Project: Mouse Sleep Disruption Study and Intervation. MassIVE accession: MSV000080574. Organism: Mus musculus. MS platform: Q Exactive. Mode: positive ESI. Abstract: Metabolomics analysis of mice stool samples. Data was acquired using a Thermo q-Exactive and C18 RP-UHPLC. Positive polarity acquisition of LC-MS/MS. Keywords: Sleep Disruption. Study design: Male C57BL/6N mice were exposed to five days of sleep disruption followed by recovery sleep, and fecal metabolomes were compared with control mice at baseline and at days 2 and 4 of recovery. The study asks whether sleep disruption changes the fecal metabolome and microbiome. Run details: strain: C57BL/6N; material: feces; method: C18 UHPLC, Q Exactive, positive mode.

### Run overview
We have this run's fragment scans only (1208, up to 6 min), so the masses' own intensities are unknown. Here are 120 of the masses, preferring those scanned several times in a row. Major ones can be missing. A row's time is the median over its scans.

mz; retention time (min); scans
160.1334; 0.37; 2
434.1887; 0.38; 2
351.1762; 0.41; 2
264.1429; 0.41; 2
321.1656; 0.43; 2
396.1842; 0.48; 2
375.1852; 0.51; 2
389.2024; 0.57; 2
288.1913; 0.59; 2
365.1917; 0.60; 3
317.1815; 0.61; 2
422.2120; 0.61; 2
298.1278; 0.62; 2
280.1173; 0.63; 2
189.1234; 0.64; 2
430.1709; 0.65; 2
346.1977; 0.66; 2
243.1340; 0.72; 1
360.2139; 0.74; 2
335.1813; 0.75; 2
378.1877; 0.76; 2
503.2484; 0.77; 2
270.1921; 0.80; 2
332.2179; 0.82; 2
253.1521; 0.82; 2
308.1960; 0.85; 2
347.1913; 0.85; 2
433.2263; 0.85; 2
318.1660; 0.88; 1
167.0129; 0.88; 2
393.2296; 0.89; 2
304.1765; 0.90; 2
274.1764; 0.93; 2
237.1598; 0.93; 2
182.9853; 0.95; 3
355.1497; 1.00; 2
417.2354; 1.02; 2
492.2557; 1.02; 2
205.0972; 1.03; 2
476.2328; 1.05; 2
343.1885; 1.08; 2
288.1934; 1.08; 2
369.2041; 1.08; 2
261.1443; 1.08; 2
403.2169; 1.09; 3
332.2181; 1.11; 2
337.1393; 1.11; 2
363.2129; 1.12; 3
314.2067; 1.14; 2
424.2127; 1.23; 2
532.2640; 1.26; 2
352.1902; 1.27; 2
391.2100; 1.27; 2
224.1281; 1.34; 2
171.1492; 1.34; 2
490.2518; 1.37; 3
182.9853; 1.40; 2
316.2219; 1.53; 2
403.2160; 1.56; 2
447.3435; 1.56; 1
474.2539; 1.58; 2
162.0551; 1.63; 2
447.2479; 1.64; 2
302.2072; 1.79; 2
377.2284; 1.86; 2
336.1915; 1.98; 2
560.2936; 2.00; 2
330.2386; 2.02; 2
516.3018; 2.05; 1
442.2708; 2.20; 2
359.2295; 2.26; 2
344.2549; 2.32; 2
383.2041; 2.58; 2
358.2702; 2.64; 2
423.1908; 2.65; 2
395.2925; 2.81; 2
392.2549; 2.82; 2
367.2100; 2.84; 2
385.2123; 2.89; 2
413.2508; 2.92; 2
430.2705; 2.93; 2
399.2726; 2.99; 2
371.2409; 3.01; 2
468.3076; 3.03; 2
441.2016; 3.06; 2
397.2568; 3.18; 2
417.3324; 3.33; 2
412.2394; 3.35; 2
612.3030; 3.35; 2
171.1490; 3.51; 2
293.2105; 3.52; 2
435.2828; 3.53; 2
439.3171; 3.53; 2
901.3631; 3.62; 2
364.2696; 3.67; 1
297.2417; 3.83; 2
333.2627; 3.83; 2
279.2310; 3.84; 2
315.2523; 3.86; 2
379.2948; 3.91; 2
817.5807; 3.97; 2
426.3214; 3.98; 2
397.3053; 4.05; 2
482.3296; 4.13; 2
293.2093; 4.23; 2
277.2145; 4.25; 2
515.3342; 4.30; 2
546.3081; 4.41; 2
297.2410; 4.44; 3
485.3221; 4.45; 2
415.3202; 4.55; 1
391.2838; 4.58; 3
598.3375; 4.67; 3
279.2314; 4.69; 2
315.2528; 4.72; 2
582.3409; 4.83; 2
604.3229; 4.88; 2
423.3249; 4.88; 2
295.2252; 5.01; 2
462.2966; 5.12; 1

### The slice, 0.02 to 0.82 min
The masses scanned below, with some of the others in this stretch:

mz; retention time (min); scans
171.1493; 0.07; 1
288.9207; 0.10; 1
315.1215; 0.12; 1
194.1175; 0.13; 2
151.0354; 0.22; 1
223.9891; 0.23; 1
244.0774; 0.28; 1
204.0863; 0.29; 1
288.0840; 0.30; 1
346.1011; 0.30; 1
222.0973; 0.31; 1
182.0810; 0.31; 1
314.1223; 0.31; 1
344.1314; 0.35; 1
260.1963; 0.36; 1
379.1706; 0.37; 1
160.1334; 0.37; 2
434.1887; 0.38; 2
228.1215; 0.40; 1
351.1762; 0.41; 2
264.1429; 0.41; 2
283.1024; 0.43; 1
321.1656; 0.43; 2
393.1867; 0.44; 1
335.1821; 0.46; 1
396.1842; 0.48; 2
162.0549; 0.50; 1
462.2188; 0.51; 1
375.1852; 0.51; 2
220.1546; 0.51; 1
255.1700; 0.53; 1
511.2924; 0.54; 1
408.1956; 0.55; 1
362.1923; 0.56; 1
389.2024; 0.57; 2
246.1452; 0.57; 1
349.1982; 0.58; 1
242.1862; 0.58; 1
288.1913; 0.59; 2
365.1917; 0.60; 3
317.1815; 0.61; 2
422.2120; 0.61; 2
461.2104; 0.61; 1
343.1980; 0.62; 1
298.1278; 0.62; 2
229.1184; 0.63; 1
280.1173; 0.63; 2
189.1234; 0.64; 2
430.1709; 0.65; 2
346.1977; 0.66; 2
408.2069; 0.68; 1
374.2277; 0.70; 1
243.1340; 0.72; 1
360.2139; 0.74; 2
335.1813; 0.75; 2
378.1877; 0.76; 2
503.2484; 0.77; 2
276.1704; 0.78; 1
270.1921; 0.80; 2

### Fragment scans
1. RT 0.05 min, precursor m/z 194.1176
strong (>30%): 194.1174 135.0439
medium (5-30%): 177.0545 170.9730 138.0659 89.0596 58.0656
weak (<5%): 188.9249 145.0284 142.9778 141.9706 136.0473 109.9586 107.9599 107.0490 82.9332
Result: Ion C11H16NO2+, likely [M+H]+ of C11H15NO2; structure open. This scan alone may not settle the call. Estimated probability 0.77.
Peak formulas, by exact mass:
- 58.0656: C3H8N+
- 107.0490: C7H7O+
- 135.0439: C8H7O2+
- 194.1174: precursor
Candidates for C11H15NO2 [M+H]+, with the chance of each:
- Butyl 4-aminobenzoate, CCCCOC(=O)c1ccc(N)cc1: 0.08
- CNC(C)Cc1cccc(C(=O)O)c1 (in silico): 0.05
- 4-[2-(methylamino)propyl]benzoic acid, CNC(C)Cc1ccc(C(=O)O)cc1: 0.03
- none of these: 0.84

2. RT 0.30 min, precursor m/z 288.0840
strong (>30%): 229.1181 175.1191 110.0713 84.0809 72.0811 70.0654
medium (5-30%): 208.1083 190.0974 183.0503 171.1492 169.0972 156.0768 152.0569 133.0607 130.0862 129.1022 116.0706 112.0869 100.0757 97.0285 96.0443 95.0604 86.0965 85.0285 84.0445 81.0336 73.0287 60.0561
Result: By mass alone: 116.0706 C5H10NO2+, 95.0604 C5H7N2+, 86.0965 C5H12N+, 85.0285 C4H5O2+, 84.0809 C5H10N+, 84.0445 C4H6NO+, 73.0287 C3H5O2+, 72.0811 C4H10N+, 70.0654 C4H8N+. Commonly read as 86.0965 (leucine or isoleucine immonium), 84.0809 (lysine or pipecolate immonium), 70.0654 (proline immonium), though other structures fit.

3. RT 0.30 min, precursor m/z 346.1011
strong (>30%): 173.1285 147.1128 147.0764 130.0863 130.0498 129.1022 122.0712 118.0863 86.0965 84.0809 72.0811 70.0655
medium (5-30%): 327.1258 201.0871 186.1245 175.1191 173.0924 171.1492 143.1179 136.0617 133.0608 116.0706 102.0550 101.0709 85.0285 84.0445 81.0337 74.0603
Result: By mass alone: 130.0498 C5H8NO3+, 118.0863 C5H12NO2+, 116.0706 C5H10NO2+, 102.0550 C4H8NO2+, 101.0709 C4H9N2O+, 86.0965 C5H12N+, 85.0285 C4H5O2+, 84.0809 C5H10N+, 84.0445 C4H6NO+, 74.0603 C3H8NO+, 72.0811 C4H10N+, 70.0655 C4H8N+. Commonly read as 86.0965 (leucine or isoleucine immonium), 84.0809 (lysine or pipecolate immonium), 84.0445 (glutamate or glutamine fragment), though other structures fit.

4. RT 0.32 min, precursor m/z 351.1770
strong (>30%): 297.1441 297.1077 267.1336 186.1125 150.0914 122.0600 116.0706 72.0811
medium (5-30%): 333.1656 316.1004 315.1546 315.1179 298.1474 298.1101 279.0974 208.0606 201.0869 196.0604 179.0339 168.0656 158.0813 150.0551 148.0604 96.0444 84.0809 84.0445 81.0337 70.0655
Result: Ion C14H27N2O8+, likely [M+H]+ of C14H26N2O8; structure open. This scan alone may not settle the call. Estimated probability 0.72.
Peak formulas, by exact mass:
- 70.0655: C4H8N+
- 72.0811: C4H10N+
- 81.0337: C5H5O+
- 84.0445: C4H6NO+
- 84.0809: C5H10N+
- 96.0444: C5H6NO+
- 116.0706: C5H10NO2+
- 122.0600: C7H8NO+
- 148.0604: C5H10NO4+
- 150.0551: C8H8NO2+
- 150.0914: C9H12NO+
- 158.0813: C7H12NO3+
- 168.0656: C8H10NO3+
- 179.0339: C9H7O4+
- 186.1125: C9H16NO3+
- 201.0869: C8H13N2O4+
- 267.1336: C13H19N2O4+
- 297.1441: C14H21N2O5+
- 315.1546: C14H23N2O6+
- 333.1656: C14H25N2O7+

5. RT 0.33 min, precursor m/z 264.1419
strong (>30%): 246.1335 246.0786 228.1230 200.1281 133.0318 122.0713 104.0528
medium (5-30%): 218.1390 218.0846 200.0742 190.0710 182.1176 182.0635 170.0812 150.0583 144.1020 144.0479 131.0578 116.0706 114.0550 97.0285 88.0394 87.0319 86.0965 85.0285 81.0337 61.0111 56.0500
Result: Tentative composition C11H22NO6+. This scan alone may not settle the call. Estimated probability 0.73.
Peak formulas, by exact mass:
- 56.0500: C3H6N+
- 81.0337: C5H5O+
- 85.0285: C4H5O2+
- 86.0965: C5H12N+
- 88.0394: C3H6NO2+
- 97.0285: C5H5O2+
- 114.0550: C5H8NO2+
- 116.0706: C5H10NO2+
- 144.1020: C7H14NO2+
- 170.0812: C8H12NO3+
- 182.1176: C10H16NO2+
- 190.0710: C7H12NO5+
- 200.1281: C10H18NO3+
- 218.1390: C10H20NO4+
- 228.1230: C11H18NO4+
- 246.1335: C11H20NO5+
Candidates for C11H21NO6 [M+H]+, with the chance of each:
- CC(C)CC(NCC(=O)C(O)C(O)CO)C(=O)O: 0.12
- CC(C)CC(NCC1(O)OCC(O)C1O)C(=O)O (in silico): 0.03
- none of these: 0.85

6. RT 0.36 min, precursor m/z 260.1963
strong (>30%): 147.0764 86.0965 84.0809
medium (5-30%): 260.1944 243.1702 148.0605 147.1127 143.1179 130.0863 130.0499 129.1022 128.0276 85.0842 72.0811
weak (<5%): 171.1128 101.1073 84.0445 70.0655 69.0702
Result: Ion C12H26N3O3+, likely [M+H]+ of C12H25N3O3; structure open. Estimated probability 0.98. Likely class: Carboxylic acids and derivatives.
Peak formulas, by exact mass:
- 72.0811: C4H10N+
- 84.0445: C4H6NO+
- 84.0809: C5H10N+
- 86.0965: C5H12N+
- 101.1073: C5H13N2+
- 130.0499: C5H8NO3+
- 130.0863: C6H12NO2+
- 143.1179: C7H15N2O+
- 147.0764: C5H11N2O3+
- 147.1127: C6H15N2O2+
- 243.1702: C12H23N2O3+
- 260.1944: precursor
Candidates for C12H25N3O3 [M+H]+, with the chance of each:
- Lysyl-Isoleucine, CCC(C)C(NC(=O)C(N)CCCCN)C(=O)O: 0.09
- isoleucyl-lysine, CCC(C)C(N)C(=O)NC(CCCCN)C(=O)O: 0.05
- H-Lys-Leu-OH, CC(C)CC(NC(=O)C(N)CCCCN)C(=O)O: 0.05
- 6-amino-2-(2-aminohexanoylamino)hexanoic acid, CCCCC(N)C(=O)NC(CCCCN)C(=O)O: 0.03
- none of these: 0.78

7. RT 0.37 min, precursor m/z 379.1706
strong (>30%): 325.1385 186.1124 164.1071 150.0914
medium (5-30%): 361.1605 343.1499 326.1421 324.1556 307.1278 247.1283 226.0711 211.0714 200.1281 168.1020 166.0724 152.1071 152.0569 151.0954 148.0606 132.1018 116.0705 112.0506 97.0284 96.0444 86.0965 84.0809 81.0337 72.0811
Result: Ion C15H27N2O9+, likely [M+H]+ of C15H26N2O9; structure open. Estimated probability 0.81.
Peak formulas, by exact mass:
- 72.0811: C4H10N+
- 81.0337: C5H5O+
- 84.0809: C5H10N+
- 86.0965: C5H12N+
- 96.0444: C5H6NO+
- 97.0284: C5H5O2+
- 116.0705: C5H10NO2+
- 132.1018: C6H14NO2+
- 148.0606: C5H10NO4+
- 150.0914: C9H12NO+
- 152.1071: C9H14NO+
- 164.1071: C10H14NO+
- 168.1020: C9H14NO2+
- 186.1124: C9H16NO3+
- 200.1281: C10H18NO3+
- 247.1283: C10H19N2O5+
- 307.1278: C15H19N2O5+
- 325.1385: C15H21N2O6+
- 343.1499: C15H23N2O7+
- 361.1605: C15H25N2O8+
Candidates for C15H26N2O9 [M+H]+, with the chance of each:
- CC(C)C(NCC1(O)OCC(O)C1O)C(=O)NC(CCC(=O)O)C(=O)O (in silico): 0.17
- none of these: 0.83

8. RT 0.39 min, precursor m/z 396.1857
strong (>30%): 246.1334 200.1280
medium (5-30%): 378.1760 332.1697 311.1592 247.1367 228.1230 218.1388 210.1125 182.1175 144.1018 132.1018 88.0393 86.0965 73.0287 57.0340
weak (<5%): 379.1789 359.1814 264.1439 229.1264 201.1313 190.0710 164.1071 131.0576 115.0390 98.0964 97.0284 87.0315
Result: Ion C16H30NO10+, likely [M+H]+ of C16H29NO10; structure open. Estimated probability 0.79.
Peak formulas, by exact mass:
- 57.0340: C3H5O+
- 73.0287: C3H5O2+
- 86.0965: C5H12N+
- 88.0393: C3H6NO2+
- 115.0390: C5H7O3+
- 132.1018: C6H14NO2+
- 144.1018: C7H14NO2+
- 164.1071: C10H14NO+
- 182.1175: C10H16NO2+
- 200.1280: C10H18NO3+
- 210.1125: C11H16NO3+
- 218.1388: C10H20NO4+
- 228.1230: C11H18NO4+
- 246.1334: C11H20NO5+
- 332.1697: C15H26NO7+
- 378.1760: C16H28NO9+

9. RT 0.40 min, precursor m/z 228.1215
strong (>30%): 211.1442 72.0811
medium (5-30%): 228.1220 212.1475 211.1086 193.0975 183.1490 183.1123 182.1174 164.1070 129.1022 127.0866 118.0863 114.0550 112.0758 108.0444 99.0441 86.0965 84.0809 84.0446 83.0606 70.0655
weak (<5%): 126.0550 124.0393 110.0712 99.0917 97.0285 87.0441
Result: Tentative composition C11H18NO4+.

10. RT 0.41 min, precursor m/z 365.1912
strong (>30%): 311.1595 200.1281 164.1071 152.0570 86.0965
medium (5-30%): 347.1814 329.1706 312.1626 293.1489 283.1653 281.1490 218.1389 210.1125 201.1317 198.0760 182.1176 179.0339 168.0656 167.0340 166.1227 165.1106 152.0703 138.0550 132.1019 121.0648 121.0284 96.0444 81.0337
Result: Ion C15H29N2O8+, likely [M+H]+ of C15H28N2O8; structure open. Estimated probability 0.72.
Peak formulas, by exact mass:
- 81.0337: C5H5O+
- 86.0965: C5H12N+
- 96.0444: C5H6NO+
- 121.0284: C7H5O2+
- 121.0648: C8H9O+
- 132.1019: C6H14NO2+
- 138.0550: C7H8NO2+
- 152.0703: C8H10NO2+
- 164.1071: C10H14NO+
- 166.1227: C10H16NO+
- 167.0340: C8H7O4+
- 168.0656: C8H10NO3+
- 179.0339: C9H7O4+
- 182.1176: C10H16NO2+
- 198.0760: C9H12NO4+
- 200.1281: C10H18NO3+
- 218.1389: C10H20NO4+
- 281.1490: C14H21N2O4+
- 283.1653: C14H23N2O4+
- 293.1489: C15H21N2O4+
- 311.1595: C15H23N2O5+
- 329.1706: C15H25N2O6+
- 347.1814: C15H27N2O7+

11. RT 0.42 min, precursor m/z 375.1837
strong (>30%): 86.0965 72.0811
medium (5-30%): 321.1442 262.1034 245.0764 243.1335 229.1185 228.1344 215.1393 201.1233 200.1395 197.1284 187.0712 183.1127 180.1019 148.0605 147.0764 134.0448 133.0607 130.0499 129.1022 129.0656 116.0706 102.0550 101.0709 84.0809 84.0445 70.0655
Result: Tentatively Ile-Asp-Gln, CCC(C)C(N)C(=O)NC(CC(=O)O)C(=O)NC(CCC(N)=O)C(=O)O or a related isomer (C15H26N4O7, [M+H]+). Estimated probability 0.51.
Peak formulas, by exact mass:
- 70.0655: C4H8N+
- 72.0811: C4H10N+
- 84.0445: C4H6NO+
- 84.0809: C5H10N+
- 86.0965: C5H12N+
- 101.0709: C4H9N2O+
- 102.0550: C4H8NO2+
- 116.0706: C5H10NO2+
- 129.0656: C5H9N2O2+
- 130.0499: C5H8NO3+
- 133.0607: C4H9N2O3+
- 134.0448: C4H8NO4+
- 147.0764: C5H11N2O3+
- 148.0605: C5H10NO4+
- 180.1019: C10H14NO2+
- 183.1127: C9H15N2O2+
- 187.0712: C7H11N2O4+
- 197.1284: C10H17N2O2+
- 200.1395: C9H18N3O2+
- 201.1233: C9H17N2O3+
- 215.1393: C10H19N2O3+
- 228.1344: C10H18N3O3+
- 229.1185: C10H17N2O4+
- 243.1335: C11H19N2O4+
- 245.0764: C9H13N2O6+
- 262.1034: C9H16N3O6+

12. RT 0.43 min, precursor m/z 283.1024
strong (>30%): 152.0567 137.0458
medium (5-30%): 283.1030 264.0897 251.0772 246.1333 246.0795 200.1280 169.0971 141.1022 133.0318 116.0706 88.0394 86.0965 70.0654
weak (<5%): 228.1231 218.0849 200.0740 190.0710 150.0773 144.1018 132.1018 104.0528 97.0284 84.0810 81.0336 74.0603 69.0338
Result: Formula candidates: C11H15N4O5+, score 0.11. Mass differences fit C6H10O4 to 137.0458. By mass alone: 116.0706 C5H10NO2+, 88.0394 C3H6NO2+, 86.0965 C5H12N+, 70.0654 C4H8N+.

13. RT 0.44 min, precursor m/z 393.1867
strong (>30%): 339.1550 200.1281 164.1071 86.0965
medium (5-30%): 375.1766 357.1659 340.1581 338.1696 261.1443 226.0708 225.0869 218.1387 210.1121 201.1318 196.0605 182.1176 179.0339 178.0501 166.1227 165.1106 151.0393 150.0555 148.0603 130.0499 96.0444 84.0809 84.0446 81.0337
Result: Ion C16H29N2O9+, likely [M+H]+ of C16H28N2O9; structure open. Estimated probability 0.75.
Peak formulas, by exact mass:
- 81.0337: C5H5O+
- 84.0446: C4H6NO+
- 84.0809: C5H10N+
- 86.0965: C5H12N+
- 96.0444: C5H6NO+
- 130.0499: C5H8NO3+
- 148.0603: C5H10NO4+
- 150.0555: C8H8NO2+
- 151.0393: C8H7O3+
- 164.1071: C10H14NO+
- 166.1227: C10H16NO+
- 178.0501: C9H8NO3+
- 179.0339: C9H7O4+
- 182.1176: C10H16NO2+
- 196.0605: C9H10NO4+
- 200.1281: C10H18NO3+
- 210.1121: C11H16NO3+
- 218.1387: C10H20NO4+
- 261.1443: C11H21N2O5+
- 339.1550: C16H23N2O6+
- 357.1659: C16H25N2O7+
- 375.1766: C16H27N2O8+

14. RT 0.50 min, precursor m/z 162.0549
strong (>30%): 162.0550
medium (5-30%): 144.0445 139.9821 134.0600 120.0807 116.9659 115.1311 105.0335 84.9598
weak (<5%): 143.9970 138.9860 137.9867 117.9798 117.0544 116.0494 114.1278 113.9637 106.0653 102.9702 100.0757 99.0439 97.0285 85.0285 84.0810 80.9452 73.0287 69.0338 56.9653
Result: Ion C9H8NO2+, likely [M+H]+ of C9H7NO2; structure open.

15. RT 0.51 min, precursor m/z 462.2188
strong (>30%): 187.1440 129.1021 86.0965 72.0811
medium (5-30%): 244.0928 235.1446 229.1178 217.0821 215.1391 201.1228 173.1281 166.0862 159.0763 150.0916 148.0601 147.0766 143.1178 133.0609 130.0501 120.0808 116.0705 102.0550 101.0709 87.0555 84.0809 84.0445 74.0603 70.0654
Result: Tentative composition C18H32N5O9+. Estimated probability 0.72.
Peak formulas, by exact mass:
- 70.0654: C4H8N+
- 72.0811: C4H10N+
- 74.0603: C3H8NO+
- 84.0445: C4H6NO+
- 84.0809: C5H10N+
- 86.0965: C5H12N+
- 87.0555: C3H7N2O+
- 101.0709: C4H9N2O+
- 102.0550: C4H8NO2+
- 116.0705: C5H10NO2+
- 130.0501: C5H8NO3+
- 133.0609: C4H9N2O3+
- 143.1178: C7H15N2O+
- 147.0766: C5H11N2O3+
- 148.0601: C5H10NO4+
- 150.0916: C9H12NO+
- 159.0763: C6H11N2O3+
- 166.0862: C9H12NO2+
- 173.1281: C8H17N2O2+
- 187.1440: C9H19N2O2+
- 201.1228: C9H17N2O3+
- 215.1391: C10H19N2O3+
- 217.0821: C8H13N2O5+
- 229.1178: C10H17N2O4+
- 235.1446: C13H19N2O2+
- 244.0928: C9H14N3O5+

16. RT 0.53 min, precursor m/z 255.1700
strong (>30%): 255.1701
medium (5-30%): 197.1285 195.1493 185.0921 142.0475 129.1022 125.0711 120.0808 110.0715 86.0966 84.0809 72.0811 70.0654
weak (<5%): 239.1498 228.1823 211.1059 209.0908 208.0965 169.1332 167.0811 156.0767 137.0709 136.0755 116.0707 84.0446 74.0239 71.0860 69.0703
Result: Tentative composition C13H23N2O3+. This ion alone may not settle the call. Estimated probability 0.69.
Peak formulas, by exact mass:
- 69.0703: C5H9+
- 70.0654: C4H8N+
- 71.0860: C5H11+
- 72.0811: C4H10N+
- 74.0239: C2H4NO2+
- 84.0446: C4H6NO+
- 84.0809: C5H10N+
- 86.0966: C5H12N+
- 116.0707: C5H10NO2+
- 125.0711: C6H9N2O+
- 136.0755: C8H10NO+
- 137.0709: C7H9N2O+
- 167.0811: C8H11N2O2+
- 169.1332: C9H17N2O+
- 185.0921: C8H13N2O3+
- 195.1493: C11H19N2O+
- 197.1285: C10H17N2O2+
- 255.1701: precursor

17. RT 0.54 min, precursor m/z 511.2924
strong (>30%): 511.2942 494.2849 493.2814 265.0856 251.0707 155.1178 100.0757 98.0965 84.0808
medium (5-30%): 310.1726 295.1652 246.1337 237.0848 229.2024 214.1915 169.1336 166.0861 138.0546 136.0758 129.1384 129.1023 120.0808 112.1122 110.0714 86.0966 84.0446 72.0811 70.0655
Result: Ion C28H39N4O5+, likely [M+H]+ of C28H38N4O5; structure open. Estimated probability 0.76.
Peak formulas, by exact mass:
- 70.0655: C4H8N+
- 72.0811: C4H10N+
- 84.0446: C4H6NO+
- 84.0808: C5H10N+
- 86.0966: C5H12N+
- 98.0965: C6H12N+
- 100.0757: C5H10NO+
- 110.0714: C5H8N3+
- 112.1122: C7H14N+
- 129.1384: C7H17N2+
- 136.0758: C8H10NO+
- 138.0546: C7H8NO2+
- 155.1178: C8H15N2O+
- 166.0861: C9H12NO2+
- 169.1336: C9H17N2O+
- 214.1915: C11H24N3O+
- 229.2024: C11H25N4O+
- 246.1337: C11H20NO5+
- 251.0707: C16H11O3+
- 265.0856: C17H13O3+
- 295.1652: C15H23N2O4+
- 493.2814: C28H37N4O4+
- 511.2942: precursor

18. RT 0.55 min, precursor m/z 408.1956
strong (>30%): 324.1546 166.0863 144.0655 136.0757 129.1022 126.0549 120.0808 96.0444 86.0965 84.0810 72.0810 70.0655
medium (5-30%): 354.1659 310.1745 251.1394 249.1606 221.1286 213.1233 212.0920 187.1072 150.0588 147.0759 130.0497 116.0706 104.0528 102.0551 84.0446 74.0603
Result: Tentative composition C16H30N3O9+. This scan alone may not settle the call. Estimated probability 0.63.
Peak formulas, by exact mass:
- 70.0655: C4H8N+
- 72.0810: C4H10N+
- 74.0603: C3H8NO+
- 84.0446: C4H6NO+
- 84.0810: C5H10N+
- 86.0965: C5H12N+
- 96.0444: C5H6NO+
- 102.0551: C4H8NO2+
- 116.0706: C5H10NO2+
- 126.0549: C6H8NO2+
- 130.0497: C5H8NO3+
- 136.0757: C8H10NO+
- 144.0655: C6H10NO3+
- 147.0759: C5H11N2O3+
- 166.0863: C9H12NO2+
- 187.1072: C8H15N2O3+
- 212.0920: C10H14NO4+
- 213.1233: C10H17N2O3+
- 221.1286: C12H17N2O2+
- 249.1606: C14H21N2O2+
- 251.1394: C13H19N2O3+
- 310.1745: C15H24N3O4+
- 324.1546: C15H22N3O5+
- 354.1659: C16H24N3O6+

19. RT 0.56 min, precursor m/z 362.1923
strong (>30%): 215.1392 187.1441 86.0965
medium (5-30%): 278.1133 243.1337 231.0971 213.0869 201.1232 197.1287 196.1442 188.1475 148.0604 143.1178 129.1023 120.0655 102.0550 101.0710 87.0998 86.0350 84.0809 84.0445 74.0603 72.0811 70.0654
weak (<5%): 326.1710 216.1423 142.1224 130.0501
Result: Ion C15H28N3O7+, likely [M+H]+ of C15H27N3O7; structure open. Estimated probability 0.99. Likely class: Polypeptides.
Peak formulas, by exact mass:
- 70.0654: C4H8N+
- 72.0811: C4H10N+
- 74.0603: C3H8NO+
- 84.0445: C4H6NO+
- 84.0809: C5H10N+
- 86.0965: C5H12N+
- 101.0710: C4H9N2O+
- 102.0550: C4H8NO2+
- 130.0501: C5H8NO3+
- 143.1178: C7H15N2O+
- 148.0604: C5H10NO4+
- 187.1441: C9H19N2O2+
- 196.1442: C10H18N3O+
- 197.1287: C10H17N2O2+
- 201.1232: C9H17N2O3+
- 213.0869: C9H13N2O4+
- 215.1392: C10H19N2O3+
- 231.0971: C9H15N2O5+
- 243.1337: C11H19N2O4+
- 278.1133: C13H16N3O4+
- 326.1710: C15H24N3O5+
Candidates for C15H27N3O7 [M+H]+, with the chance of each:
- Leu-Glu-Thr, CC(C)CC(N)C(=O)NC(CCC(=O)O)C(=O)NC(C(=O)O)C(C)O: 0.09
- Ile-Glu-Thr, CCC(C)C(N)C(=O)NC(CCC(=O)O)C(=O)NC(C(=O)O)C(C)O: 0.05
- Leu-Thr-Glu, CC(C)CC(N)C(=O)NC(C(=O)NC(CCC(=O)O)C(=O)O)C(C)O: 0.04
- none of these: 0.82

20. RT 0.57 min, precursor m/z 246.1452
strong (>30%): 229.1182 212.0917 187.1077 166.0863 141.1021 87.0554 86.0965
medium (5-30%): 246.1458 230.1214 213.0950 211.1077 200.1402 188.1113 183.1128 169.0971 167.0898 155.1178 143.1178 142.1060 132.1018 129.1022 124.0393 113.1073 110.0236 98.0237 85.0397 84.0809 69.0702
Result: Tentatively Asn-Leu, CC(C)CC(NC(=O)C(N)CC(N)=O)C(=O)O or a related isomer (C10H19N3O4, [M+H]+). Estimated probability 0.52. Likely class: Carboxylic acids and derivatives.
Peak formulas, by exact mass:
- 69.0702: C5H9+
- 84.0809: C5H10N+
- 85.0397: C3H5N2O+
- 86.0965: C5H12N+
- 87.0554: C3H7N2O+
- 98.0237: C4H4NO2+
- 110.0236: C5H4NO2+
- 113.1073: C6H13N2+
- 124.0393: C6H6NO2+
- 132.1018: C6H14NO2+
- 141.1021: C7H13N2O+
- 143.1178: C7H15N2O+
- 155.1178: C8H15N2O+
- 166.0863: C9H12NO2+
- 169.0971: C8H13N2O2+
- 183.1128: C9H15N2O2+
- 187.1077: C8H15N2O3+
- 200.1402: C9H18N3O2+
- 211.1077: C10H15N2O3+
- 229.1182: C10H17N2O4+
- 246.1458: precursor
Candidates for C10H19N3O4 [M+H]+, with the chance of each:
- Asn-Leu, CC(C)CC(NC(=O)C(N)CC(N)=O)C(=O)O: 0.40
- Asparaginyl-Isoleucine, CCC(C)C(NC(=O)C(N)CC(N)=O)C(=O)O: 0.05
- none of these: 0.55

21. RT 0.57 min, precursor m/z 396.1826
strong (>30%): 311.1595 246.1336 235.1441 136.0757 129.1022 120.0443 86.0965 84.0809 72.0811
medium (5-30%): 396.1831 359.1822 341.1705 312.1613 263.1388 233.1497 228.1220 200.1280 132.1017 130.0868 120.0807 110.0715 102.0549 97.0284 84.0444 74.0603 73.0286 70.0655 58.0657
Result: Tentative composition C16H30NO10+. This scan alone may not settle the call. Estimated probability 0.66.
Peak formulas, by exact mass:
- 58.0657: C3H8N+
- 70.0655: C4H8N+
- 72.0811: C4H10N+
- 73.0286: C3H5O2+
- 74.0603: C3H8NO+
- 84.0444: C4H6NO+
- 84.0809: C5H10N+
- 86.0965: C5H12N+
- 97.0284: C5H5O2+
- 102.0549: C4H8NO2+
- 120.0443: C7H6NO+
- 130.0868: C6H12NO2+
- 132.1017: C6H14NO2+
- 136.0757: C8H10NO+
- 200.1280: C10H18NO3+
- 228.1220: C11H18NO4+
- 246.1336: C11H20NO5+
- 396.1831: precursor

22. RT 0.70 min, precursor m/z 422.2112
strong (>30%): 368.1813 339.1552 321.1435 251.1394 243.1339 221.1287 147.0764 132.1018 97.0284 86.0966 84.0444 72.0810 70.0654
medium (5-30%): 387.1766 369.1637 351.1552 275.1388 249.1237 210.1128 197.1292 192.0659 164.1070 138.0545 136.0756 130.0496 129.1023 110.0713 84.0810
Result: Formula candidates: C21H32N3O4S+, score 0.49; C17H32N3O9+, score 0.33. Mass differences fit H2O + NH3 to 387.1766, 3 H2O to 368.1813. By mass alone: 130.0496 C5H8NO3+, 86.0966 C5H12N+, 84.0810 C5H10N+, 84.0444 C4H6NO+, 72.0810 C4H10N+, 70.0654 C4H8N+. Commonly read as 86.0966 (leucine or isoleucine immonium), 84.0810 (lysine or pipecolate immonium), 84.0444 (glutamate or glutamine fragment), though other structures fit.

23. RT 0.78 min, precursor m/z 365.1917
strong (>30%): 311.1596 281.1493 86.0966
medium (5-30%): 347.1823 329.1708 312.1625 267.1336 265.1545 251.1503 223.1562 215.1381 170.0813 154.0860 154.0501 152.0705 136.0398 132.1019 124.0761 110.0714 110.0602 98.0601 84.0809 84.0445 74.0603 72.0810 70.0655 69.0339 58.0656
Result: Ion C15H29N2O8+, likely [M+H]+ of C15H28N2O8; structure open. Estimated probability 0.74.
Peak formulas, by exact mass:
- 58.0656: C3H8N+
- 69.0339: C4H5O+
- 70.0655: C4H8N+
- 72.0810: C4H10N+
- 74.0603: C3H8NO+
- 84.0445: C4H6NO+
- 84.0809: C5H10N+
- 86.0966: C5H12N+
- 98.0601: C5H8NO+
- 110.0602: C6H8NO+
- 124.0761: C7H10NO+
- 132.1019: C6H14NO2+
- 136.0398: C7H6NO2+
- 152.0705: C8H10NO2+
- 154.0501: C7H8NO3+
- 154.0860: C8H12NO2+
- 170.0813: C8H12NO3+
- 215.1381: C10H19N2O3+
- 251.1503: C11H23O6+
- 265.1545: C14H21N2O3+
- 267.1336: C13H19N2O4+
- 281.1493: C14H21N2O4+
- 311.1596: C15H23N2O5+
- 329.1708: C15H25N2O6+
- 347.1823: C15H27N2O7+

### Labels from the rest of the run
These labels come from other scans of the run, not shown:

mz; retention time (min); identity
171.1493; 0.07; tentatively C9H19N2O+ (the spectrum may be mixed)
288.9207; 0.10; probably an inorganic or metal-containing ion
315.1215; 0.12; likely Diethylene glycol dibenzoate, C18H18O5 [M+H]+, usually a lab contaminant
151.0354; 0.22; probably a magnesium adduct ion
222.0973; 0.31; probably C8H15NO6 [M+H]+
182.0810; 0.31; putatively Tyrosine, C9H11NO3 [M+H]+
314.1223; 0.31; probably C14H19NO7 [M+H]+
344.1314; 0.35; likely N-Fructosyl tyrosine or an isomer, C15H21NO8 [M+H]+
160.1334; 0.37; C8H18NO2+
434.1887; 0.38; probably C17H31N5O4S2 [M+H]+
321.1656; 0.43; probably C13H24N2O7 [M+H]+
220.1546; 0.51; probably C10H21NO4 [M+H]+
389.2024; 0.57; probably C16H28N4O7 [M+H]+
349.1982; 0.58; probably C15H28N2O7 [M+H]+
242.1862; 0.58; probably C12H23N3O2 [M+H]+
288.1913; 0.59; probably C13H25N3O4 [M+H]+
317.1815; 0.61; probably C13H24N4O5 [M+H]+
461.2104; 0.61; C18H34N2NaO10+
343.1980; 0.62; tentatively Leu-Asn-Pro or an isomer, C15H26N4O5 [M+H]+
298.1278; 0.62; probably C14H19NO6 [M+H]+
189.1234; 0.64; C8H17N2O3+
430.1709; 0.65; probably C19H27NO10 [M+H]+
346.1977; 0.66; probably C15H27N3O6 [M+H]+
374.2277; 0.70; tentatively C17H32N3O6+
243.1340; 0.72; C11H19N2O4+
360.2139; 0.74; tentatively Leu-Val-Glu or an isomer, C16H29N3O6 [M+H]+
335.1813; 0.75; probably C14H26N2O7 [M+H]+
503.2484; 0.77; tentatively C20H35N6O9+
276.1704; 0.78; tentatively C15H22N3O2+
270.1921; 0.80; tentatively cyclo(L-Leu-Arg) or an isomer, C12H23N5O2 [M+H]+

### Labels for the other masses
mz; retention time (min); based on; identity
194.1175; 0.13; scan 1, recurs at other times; probably C11H15NO2 [M+H]+ (perhaps background, or a peak's tail)
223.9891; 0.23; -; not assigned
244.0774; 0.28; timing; probably [M+Na]+ of the molecule that gives 222.0973 (C8H15NO6)
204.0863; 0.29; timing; probably [M+H-H2O]+ of the molecule that gives 222.0973 (C8H15NO6)
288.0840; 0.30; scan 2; not assigned
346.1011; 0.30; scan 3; not assigned
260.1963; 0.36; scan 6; probably C12H25N3O3 [M+H]+
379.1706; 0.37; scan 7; probably C15H26N2O9 [M+H]+
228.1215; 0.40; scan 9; tentatively C11H18NO4+
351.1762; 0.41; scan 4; probably C14H26N2O8 [M+H]+
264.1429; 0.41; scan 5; tentatively C11H22NO6+
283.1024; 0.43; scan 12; not assigned
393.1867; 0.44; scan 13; probably C16H28N2O9 [M+H]+
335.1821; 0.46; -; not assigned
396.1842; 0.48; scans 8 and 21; probably C16H29NO10 [M+H]+
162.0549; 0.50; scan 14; probably C9H7NO2 [M+H]+
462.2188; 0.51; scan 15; tentatively C18H32N5O9+
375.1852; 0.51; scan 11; tentatively Ile-Asp-Gln or an isomer, C15H26N4O7 [M+H]+
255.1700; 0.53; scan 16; tentatively C13H23N2O3+
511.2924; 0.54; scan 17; probably C28H38N4O5 [M+H]+
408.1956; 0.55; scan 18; tentatively C16H30N3O9+
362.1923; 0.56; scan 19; probably C15H27N3O7 [M+H]+
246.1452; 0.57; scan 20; tentatively Asn-Leu or an isomer, C10H19N3O4 [M+H]+
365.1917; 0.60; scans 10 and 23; probably C15H28N2O8 [M+H]+
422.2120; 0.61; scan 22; not assigned
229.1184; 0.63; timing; probably [M+H-NH3]+ of the molecule that gives 246.1452 (tentatively Asn-Leu or an isomer)
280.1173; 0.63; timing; probably [M+H-H2O]+ of the molecule that gives 298.1278 (C14H19NO6)
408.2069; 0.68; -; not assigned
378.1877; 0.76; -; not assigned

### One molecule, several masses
- At 0.31 min, 3 masses probably come from one molecule, C8H15NO6: 222.0973 [M+H]+, 244.0774 [M+Na]+ and 204.0863 [M+H-H2O]+.
- At 0.57 min, 2 masses probably come from one molecule, tentatively Asn-Leu or an isomer (C10H19N3O4): 246.1452 [M+H]+ and 229.1184 [M+H-NH3]+.
- At 0.62 min, 2 masses probably come from one molecule, C14H19NO6: 298.1278 [M+H]+ and 280.1173 [M+H-H2O]+.